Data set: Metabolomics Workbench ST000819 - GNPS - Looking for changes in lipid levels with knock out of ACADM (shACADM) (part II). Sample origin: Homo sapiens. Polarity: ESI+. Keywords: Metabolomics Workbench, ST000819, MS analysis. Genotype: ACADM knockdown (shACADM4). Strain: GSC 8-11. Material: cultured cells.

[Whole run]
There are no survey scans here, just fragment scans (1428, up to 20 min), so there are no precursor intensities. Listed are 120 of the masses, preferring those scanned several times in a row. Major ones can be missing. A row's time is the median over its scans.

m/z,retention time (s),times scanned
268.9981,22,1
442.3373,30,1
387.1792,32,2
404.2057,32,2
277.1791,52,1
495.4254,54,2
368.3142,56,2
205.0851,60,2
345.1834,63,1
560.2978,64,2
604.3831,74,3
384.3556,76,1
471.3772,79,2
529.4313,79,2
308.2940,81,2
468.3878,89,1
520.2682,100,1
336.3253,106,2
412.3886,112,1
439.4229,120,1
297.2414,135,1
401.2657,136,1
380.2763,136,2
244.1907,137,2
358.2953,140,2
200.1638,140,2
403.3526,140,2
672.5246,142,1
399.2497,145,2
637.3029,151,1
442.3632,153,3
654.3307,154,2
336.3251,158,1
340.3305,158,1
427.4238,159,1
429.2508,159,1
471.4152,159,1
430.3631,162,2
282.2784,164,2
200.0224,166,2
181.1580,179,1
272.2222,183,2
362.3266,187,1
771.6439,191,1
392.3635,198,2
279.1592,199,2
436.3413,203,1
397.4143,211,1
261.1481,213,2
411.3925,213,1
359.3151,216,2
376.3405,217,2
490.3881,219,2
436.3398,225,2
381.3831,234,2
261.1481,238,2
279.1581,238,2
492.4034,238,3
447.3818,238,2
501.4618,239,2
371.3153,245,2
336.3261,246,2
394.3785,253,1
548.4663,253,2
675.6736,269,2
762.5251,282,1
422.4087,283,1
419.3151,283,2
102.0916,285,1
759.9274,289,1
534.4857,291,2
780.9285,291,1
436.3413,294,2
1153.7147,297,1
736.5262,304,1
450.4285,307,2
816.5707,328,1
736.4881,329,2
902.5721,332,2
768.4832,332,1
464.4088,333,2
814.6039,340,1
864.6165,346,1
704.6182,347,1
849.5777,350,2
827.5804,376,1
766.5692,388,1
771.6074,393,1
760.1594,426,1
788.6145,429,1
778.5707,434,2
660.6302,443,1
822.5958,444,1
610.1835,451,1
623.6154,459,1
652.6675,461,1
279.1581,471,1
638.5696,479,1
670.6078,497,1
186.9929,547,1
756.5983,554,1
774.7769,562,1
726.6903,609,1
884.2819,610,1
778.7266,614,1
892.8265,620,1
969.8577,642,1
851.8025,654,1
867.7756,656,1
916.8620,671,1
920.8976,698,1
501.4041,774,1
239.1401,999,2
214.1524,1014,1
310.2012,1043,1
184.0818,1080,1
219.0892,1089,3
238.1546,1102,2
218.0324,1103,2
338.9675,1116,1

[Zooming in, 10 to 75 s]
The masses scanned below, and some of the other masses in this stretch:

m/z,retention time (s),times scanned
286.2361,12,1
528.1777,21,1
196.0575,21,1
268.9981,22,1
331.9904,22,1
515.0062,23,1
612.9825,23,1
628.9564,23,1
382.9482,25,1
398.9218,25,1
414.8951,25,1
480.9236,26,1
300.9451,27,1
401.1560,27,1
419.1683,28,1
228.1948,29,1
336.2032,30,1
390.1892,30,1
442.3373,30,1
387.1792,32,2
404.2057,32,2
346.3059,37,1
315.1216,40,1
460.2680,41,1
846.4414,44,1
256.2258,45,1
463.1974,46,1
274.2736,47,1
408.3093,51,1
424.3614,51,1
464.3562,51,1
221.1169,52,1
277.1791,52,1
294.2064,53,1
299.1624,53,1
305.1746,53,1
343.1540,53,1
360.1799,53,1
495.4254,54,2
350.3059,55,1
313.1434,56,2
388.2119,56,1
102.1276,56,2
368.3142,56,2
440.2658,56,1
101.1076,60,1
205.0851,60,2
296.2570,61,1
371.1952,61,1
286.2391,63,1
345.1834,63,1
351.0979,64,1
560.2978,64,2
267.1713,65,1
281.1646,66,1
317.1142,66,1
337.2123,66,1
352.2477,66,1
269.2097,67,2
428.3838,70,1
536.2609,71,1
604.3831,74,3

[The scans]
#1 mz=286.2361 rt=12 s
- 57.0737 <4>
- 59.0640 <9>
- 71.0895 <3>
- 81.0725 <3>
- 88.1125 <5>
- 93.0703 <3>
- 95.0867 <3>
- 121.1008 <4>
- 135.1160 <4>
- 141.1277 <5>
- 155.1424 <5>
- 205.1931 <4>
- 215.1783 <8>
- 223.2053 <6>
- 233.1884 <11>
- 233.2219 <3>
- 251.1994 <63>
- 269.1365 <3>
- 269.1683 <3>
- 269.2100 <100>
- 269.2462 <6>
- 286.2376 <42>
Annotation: Tentative composition C16H32NO3+.
Fragment ions: 88.1125 C5H14N+; 141.1277 C9H17O+; 155.1424 C10H19O+; 215.1783 C16H23+; 223.2053 C15H27O+ loss of CH5NO2; 233.1884 C16H25O+ loss of 2 H2O + NH3; 251.1994 C16H27O2+ loss of H2O + NH3; 269.2100 C16H29O3+ loss of NH3; 286.2376 C16H32NO3+ (precursor)

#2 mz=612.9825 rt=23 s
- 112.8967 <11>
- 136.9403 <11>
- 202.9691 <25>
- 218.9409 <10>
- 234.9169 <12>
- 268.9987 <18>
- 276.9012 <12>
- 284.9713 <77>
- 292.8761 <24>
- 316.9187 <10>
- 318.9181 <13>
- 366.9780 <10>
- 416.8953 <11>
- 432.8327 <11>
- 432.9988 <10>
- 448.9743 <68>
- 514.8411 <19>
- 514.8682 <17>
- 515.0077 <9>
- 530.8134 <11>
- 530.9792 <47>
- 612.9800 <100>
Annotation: Reads as inorganic or metal-containing ion.

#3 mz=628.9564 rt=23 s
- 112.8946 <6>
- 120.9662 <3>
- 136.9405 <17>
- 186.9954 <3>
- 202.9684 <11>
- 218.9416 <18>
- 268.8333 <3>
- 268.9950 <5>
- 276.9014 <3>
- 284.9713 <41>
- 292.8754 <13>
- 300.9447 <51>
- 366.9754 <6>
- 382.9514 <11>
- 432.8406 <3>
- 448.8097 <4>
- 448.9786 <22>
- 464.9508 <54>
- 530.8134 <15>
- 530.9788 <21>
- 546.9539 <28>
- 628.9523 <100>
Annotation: Reads as inorganic or metal-containing ion.

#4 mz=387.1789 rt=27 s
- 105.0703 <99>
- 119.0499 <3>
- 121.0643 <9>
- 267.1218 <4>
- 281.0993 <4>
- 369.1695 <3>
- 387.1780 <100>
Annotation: C22H27O6+; most likely C22H26O6 as [M+H]+. No structure assigned.
Fragment ions: 105.0703 C8H9+; 121.0643 C8H9O+; 267.1218 C14H19O5+; 387.1780 C22H27O6+ (precursor)
Possible structures for C22H26O6 [M+H]+ (probability): Cc1ccc(C2OC3COC(c4ccc(C)cc4)OC3C(C(O)CO)O2)cc1, p=0.51; Cc1ccc(C2OCC(C3OC(c4ccc(C)cc4)OC3C(O)CO)O2)cc1, p=0.05; Cc1ccc(C2OCC(C(O)C(O)C3COC(c4ccc(C)cc4)O3)O2)cc1, p=0.04; other, p=0.40

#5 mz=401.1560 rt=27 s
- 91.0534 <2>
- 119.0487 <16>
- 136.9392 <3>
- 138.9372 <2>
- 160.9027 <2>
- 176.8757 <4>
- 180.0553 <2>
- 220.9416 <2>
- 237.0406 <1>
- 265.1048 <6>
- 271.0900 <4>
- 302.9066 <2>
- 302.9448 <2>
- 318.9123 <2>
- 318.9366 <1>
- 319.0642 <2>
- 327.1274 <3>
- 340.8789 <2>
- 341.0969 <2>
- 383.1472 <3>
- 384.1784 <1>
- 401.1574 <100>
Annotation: Losses from the precursor: H2O to 383.1472. Low-mass fragments fit 91.0534 C7H7+.

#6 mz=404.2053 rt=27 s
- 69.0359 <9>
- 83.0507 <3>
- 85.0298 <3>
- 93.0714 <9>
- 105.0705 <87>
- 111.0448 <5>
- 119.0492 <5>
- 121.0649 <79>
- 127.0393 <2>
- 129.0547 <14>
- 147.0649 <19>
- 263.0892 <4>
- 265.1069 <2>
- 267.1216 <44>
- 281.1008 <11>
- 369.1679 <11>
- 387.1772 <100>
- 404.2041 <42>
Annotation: Comes out with scan 4, and the two masses fit one molecule, C22H26O6, as [M+H]+ there and [M+NH4]+ here. The ion is then C22H30NO6+.
Fragment ions: 105.0705 C8H9+; 111.0448 C6H7O2+; 119.0492 C8H7O+; 121.0649 C8H9O+; 129.0547 C6H9O3+; 147.0649 C6H11O4+; 267.1216 C14H19O5+; 281.1008 C14H17O6+; 369.1679 C22H25O5+ loss of H2O + NH3; 387.1772 C22H27O6+ loss of NH3; 404.2041 C22H30NO6+ (precursor)
Possible structures for C22H26O6 [M+NH4]+ (probability): Cc1ccc(C2OC3COC(c4ccc(C)cc4)OC3C(C(O)CO)O2)cc1, p=0.47; Cc1cccc(C2OC3COC(c4cccc(C)c4)OC3C(C(O)CO)O2)c1, p=0.06; Cc1ccccc1C1OC2COC(c3ccccc3C)OC2C(C(O)CO)O1, p=0.05; Cc1ccc(C2OCC(C3OC(c4ccc(C)cc4)OC3C(O)CO)O2)cc1, p=0.04; other, p=0.38

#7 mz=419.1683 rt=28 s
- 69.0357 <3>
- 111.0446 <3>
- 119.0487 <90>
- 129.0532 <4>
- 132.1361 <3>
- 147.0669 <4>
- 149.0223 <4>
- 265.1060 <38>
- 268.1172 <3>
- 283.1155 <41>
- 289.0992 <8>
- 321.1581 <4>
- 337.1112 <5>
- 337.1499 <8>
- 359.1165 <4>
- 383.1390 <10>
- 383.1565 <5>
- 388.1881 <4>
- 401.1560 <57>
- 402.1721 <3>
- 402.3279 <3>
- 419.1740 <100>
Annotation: Tentative composition C23H23N4O4+.
Fragment ions: 119.0487 C8H7O+; 147.0669 C7H7N4+; 149.0223 C8H5O3+; 265.1060 C12H15N3O4+•; 321.1581 C20H21N2O2+ loss of C3H2N2O2; 419.1740 C23H23N4O4+ (precursor)

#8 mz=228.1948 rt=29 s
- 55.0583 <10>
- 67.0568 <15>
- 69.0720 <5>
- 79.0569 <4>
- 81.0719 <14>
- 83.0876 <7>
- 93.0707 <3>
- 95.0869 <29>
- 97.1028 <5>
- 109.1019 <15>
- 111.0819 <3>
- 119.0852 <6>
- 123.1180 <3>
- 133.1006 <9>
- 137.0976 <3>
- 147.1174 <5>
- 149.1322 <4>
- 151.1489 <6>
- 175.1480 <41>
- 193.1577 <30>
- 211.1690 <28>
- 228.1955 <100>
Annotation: Ion formula C13H26NO2+; adduct and structure open. Likely class: Fatty Acyls.
Fragment ions: 93.0707 C7H9+; 109.1019 C8H13+; 119.0852 C9H11+; 133.1006 C10H13+; 147.1174 C11H15+; 149.1322 C11H17+; 151.1489 C11H19+ loss of C2H7NO2; 175.1480 C13H19+ loss of 2 H2O + NH3; 193.1577 C13H21O+ loss of H2O + NH3; 211.1690 C13H23O2+ loss of NH3; 228.1955 C13H26NO2+ (precursor)

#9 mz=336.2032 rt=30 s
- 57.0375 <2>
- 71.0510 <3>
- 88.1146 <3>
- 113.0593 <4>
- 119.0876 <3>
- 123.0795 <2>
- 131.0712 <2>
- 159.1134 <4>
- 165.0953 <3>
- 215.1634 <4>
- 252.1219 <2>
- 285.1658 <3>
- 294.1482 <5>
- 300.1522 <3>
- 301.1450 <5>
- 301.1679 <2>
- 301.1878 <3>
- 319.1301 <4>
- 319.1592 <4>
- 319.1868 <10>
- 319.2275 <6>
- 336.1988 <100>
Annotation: Losses from the precursor: H2O + NH3 to 301.1679.

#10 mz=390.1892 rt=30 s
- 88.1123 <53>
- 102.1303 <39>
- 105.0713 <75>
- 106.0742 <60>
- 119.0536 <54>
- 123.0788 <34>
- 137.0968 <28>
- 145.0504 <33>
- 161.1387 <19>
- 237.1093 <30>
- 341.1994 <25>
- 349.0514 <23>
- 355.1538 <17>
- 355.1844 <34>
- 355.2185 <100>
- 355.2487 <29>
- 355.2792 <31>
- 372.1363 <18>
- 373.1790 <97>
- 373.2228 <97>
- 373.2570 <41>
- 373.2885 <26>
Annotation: Losses from the precursor: H2O + NH3 to 355.1538. Low-mass fragments fit 161.1387 C6H17N4O+, 137.0968 C9H13O+, 88.1123 C5H14N+.

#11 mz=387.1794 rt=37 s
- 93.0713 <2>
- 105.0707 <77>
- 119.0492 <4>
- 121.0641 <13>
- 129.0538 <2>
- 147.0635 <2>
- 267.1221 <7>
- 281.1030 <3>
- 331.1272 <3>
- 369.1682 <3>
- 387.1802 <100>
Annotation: C22H27O6+; most likely C22H26O6 as [M+H]+. No structure assigned.
Fragment ions: 105.0707 C8H9+; 119.0492 C8H7O+; 121.0641 C8H9O+; 267.1221 C14H19O5+; 281.1030 C14H17O6+; 387.1802 C22H27O6+ (precursor)
Possible structures for C22H26O6 [M+H]+ (probability): Cc1ccc(C2OC3COC(c4ccc(C)cc4)OC3C(C(O)CO)O2)cc1, p=0.51; Cc1ccc(C2OCC(C3OC(c4ccc(C)cc4)OC3C(O)CO)O2)cc1, p=0.05; Cc1ccc(C2OCC(C(O)C(O)C3COC(c4ccc(C)cc4)O3)O2)cc1, p=0.04; other, p=0.40

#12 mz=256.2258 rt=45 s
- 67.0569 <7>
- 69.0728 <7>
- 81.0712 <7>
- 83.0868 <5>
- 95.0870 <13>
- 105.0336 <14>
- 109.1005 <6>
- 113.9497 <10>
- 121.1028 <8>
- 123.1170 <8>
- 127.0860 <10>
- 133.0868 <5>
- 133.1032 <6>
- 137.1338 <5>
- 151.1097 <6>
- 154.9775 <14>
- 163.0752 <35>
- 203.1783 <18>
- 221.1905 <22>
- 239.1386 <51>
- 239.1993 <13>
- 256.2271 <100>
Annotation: Tentative composition C15H30NO2+.

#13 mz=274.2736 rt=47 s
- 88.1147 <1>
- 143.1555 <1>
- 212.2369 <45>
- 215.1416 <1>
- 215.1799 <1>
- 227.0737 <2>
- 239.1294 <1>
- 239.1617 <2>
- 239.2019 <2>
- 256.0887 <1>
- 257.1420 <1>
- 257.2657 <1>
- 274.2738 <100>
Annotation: Tentative composition C16H36NO2+. A better scan would help confirm this.
Fragment ions: 212.2369 C14H30N+ loss of C2H6O2; 274.2738 C16H36NO2+ (precursor)

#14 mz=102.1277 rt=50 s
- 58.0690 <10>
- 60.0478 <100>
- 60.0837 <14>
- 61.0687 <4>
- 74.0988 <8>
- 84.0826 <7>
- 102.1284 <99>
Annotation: Tentative composition C6H16N+.

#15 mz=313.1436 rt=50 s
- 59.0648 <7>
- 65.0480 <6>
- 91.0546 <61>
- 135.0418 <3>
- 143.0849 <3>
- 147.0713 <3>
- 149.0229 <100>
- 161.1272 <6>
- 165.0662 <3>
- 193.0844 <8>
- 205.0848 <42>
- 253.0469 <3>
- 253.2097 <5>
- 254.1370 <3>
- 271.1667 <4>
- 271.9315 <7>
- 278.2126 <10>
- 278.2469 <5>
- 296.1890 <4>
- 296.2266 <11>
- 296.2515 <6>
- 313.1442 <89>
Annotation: Low-mass fragments fit 91.0546 C7H7+. Possible markers: 91.0546 (benzyl or tropylium). Tentative formulas, best first: C19H21O4+, score 0.33.

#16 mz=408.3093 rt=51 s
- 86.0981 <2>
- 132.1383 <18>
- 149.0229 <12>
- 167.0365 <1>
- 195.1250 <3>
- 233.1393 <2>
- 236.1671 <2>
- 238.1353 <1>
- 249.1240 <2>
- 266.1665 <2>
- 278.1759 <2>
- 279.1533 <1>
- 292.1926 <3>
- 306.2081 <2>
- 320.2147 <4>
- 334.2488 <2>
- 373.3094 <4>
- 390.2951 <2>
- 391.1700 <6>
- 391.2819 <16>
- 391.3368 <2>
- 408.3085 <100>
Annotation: Ion formula C24H42NO4+; adduct and structure open.
Fragment ions: 132.1383 C7H18NO+; 149.0229 C8H5O3+; 195.1250 C11H17NO2+•; 233.1393 C14H19NO2+•; 278.1759 C16H24NO3+; 334.2488 C21H34O3+•; 391.2819 C24H39O4+ loss of NH3; 408.3085 C24H42NO4+ (precursor)

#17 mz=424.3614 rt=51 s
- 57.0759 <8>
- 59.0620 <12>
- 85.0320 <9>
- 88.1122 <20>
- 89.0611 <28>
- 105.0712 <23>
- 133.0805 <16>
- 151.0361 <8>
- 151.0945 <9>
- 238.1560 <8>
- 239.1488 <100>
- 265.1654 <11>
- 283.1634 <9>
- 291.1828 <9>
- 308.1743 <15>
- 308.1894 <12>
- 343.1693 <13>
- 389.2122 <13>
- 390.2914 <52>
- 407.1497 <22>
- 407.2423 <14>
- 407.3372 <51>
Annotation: Likely Laureth-5, CCCCCCCCCCCCOCCOCCOCCOCCOCCO or a close isomer (C22H46O6, [M+NH4]+).

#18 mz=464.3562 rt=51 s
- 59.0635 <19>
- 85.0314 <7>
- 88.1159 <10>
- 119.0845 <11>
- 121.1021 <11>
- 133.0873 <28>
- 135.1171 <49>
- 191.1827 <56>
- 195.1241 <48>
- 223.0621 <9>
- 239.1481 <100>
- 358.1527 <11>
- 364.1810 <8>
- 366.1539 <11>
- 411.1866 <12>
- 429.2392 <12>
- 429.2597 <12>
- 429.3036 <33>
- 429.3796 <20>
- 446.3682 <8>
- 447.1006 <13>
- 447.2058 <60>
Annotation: Low-mass fragments fit 135.1171 C10H15+, 121.1021 C9H13+.

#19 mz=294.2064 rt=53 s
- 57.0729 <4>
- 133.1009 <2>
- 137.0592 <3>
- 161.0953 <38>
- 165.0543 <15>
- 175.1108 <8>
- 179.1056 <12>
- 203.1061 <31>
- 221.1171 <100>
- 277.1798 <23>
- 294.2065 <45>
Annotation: Ion formula C17H28NO3+; adduct and structure open. Likely class: Benzene and substituted derivatives.
Fragment ions: 161.0953 C11H13O+; 165.0543 C9H9O3+; 175.1108 C12H15O+; 179.1056 C11H15O2+; 221.1171 C13H17O3+ loss of C4H11N; 277.1798 C17H25O3+ loss of NH3; 294.2065 C17H28NO3+ (precursor)

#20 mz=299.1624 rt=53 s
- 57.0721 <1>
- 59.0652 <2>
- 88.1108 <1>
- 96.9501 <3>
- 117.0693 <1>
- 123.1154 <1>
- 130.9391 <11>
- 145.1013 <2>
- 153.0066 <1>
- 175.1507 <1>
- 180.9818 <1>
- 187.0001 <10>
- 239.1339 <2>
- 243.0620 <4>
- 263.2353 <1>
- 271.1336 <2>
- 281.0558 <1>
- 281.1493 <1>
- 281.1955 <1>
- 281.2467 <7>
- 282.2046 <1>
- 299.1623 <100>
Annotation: Low-mass fragments fit 145.1013 C11H13+, 117.0693 C9H9+.

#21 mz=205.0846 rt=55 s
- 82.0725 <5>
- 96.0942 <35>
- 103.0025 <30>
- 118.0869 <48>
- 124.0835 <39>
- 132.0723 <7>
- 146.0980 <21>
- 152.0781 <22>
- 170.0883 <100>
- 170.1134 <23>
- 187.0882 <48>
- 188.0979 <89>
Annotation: Tentative composition C12H13O3+. A better scan would help confirm this.

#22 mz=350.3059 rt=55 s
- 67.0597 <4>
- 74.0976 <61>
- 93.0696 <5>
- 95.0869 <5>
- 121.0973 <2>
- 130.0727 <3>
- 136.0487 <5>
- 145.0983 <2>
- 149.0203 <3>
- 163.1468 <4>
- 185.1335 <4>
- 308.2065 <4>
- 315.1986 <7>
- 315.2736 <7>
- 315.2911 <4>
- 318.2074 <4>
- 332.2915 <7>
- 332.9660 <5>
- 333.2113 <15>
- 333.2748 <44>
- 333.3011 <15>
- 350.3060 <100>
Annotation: Ion formula C22H40NO2+; adduct and structure open. A better scan would help confirm this.

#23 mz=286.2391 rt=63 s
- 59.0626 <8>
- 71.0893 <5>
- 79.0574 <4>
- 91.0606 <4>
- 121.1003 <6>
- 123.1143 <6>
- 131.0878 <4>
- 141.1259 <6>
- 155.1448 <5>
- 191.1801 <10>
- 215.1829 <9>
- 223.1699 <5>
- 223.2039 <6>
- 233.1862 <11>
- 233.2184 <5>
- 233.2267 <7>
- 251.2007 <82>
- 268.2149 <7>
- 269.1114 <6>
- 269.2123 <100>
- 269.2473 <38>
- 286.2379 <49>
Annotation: Losses from the precursor: NH3 to 269.2123.

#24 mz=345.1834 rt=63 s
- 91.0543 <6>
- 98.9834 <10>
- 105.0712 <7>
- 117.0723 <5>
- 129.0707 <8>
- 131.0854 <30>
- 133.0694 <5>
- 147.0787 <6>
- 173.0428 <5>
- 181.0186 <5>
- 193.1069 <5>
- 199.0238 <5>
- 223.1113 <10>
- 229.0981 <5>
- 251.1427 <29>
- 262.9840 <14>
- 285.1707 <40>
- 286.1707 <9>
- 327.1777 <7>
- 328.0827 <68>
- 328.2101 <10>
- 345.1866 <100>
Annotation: Low-mass fragments fit 131.0854 C10H11+, 129.0707 C10H9+, 91.0543 C7H7+.

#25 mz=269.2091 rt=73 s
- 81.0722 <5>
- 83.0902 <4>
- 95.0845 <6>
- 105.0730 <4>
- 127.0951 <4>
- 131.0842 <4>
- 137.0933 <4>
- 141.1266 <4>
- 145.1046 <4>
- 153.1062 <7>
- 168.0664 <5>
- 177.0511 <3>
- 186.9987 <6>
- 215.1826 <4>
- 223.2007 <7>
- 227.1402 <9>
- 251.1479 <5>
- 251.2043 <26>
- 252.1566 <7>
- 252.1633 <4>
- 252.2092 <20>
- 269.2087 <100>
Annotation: Tentative composition C16H29O3+.

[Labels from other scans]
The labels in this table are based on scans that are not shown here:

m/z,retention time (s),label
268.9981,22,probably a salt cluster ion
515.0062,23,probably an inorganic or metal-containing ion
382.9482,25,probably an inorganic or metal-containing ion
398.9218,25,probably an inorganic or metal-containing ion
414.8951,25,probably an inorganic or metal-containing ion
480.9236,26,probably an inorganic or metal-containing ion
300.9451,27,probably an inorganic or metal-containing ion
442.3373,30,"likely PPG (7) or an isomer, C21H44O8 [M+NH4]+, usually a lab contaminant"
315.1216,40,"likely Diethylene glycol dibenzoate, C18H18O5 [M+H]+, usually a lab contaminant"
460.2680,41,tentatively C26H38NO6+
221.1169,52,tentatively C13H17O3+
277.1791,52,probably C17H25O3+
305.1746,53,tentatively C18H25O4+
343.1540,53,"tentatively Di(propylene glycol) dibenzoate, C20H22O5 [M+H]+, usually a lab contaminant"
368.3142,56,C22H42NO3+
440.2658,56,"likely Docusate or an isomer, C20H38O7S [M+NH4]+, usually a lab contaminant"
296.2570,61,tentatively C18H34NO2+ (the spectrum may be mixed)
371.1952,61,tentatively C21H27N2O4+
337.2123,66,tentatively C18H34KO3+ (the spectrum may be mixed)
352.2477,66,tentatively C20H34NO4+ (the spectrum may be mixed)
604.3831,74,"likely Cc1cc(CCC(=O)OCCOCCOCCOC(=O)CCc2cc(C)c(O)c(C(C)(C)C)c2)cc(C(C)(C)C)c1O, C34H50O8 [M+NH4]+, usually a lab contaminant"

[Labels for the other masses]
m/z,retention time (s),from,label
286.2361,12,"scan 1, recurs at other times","tentatively C16H32NO3+ (perhaps background, or a peak's tail)"
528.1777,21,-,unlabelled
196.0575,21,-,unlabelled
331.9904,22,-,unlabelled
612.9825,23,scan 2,probably an inorganic or metal-containing ion
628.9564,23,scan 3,probably an inorganic or metal-containing ion
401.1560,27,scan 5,unlabelled
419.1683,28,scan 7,tentatively C23H23N4O4+
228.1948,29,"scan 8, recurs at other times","C13H26NO2+ (perhaps background, or a peak's tail)"
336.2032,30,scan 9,unlabelled
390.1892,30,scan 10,unlabelled
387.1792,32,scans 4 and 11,probably C22H26O6 [M+H]+
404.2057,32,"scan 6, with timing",probably [M+NH4]+ of the molecule that gives 387.1792 (C22H26O6)
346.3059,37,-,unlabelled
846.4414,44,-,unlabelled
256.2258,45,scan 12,tentatively C15H30NO2+
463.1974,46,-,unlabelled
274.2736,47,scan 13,tentatively C16H36NO2+
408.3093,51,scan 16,C24H42NO4+
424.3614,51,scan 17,"likely Laureth-5 or an isomer, C22H46O6 [M+NH4]+, usually a lab contaminant"
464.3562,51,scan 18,unlabelled
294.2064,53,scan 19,C17H28NO3+
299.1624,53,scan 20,unlabelled
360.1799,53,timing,"probably [M+NH4]+ of the molecule that gives 343.1540 (tentatively Di(propylene glycol) dibenzoate), usually a lab contaminant"
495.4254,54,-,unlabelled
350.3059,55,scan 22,probably C22H40NO2+
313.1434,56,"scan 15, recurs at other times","unlabelled (perhaps background, or a peak's tail)"
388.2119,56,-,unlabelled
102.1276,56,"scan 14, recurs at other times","tentatively C6H16N+ (perhaps background, or a peak's tail)"
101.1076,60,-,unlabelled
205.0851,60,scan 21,tentatively C12H13O3+
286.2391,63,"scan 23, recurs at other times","unlabelled (perhaps background, or a peak's tail)"
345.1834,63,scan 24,unlabelled
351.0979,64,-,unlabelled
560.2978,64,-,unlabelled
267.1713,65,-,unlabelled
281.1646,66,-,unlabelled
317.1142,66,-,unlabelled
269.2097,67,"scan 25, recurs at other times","tentatively C16H29O3+ (perhaps background, or a peak's tail)"
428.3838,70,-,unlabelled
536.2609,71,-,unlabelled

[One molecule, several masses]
- At 32 s, 2 masses probably come from one molecule, C22H26O6: 387.1792 [M+H]+ and 404.2057 [M+NH4]+.
- At 53 s, 2 masses probably come from one molecule, tentatively Di(propylene glycol) dibenzoate (C20H22O5), usually a lab contaminant: 343.1540 [M+H]+ and 360.1799 [M+NH4]+.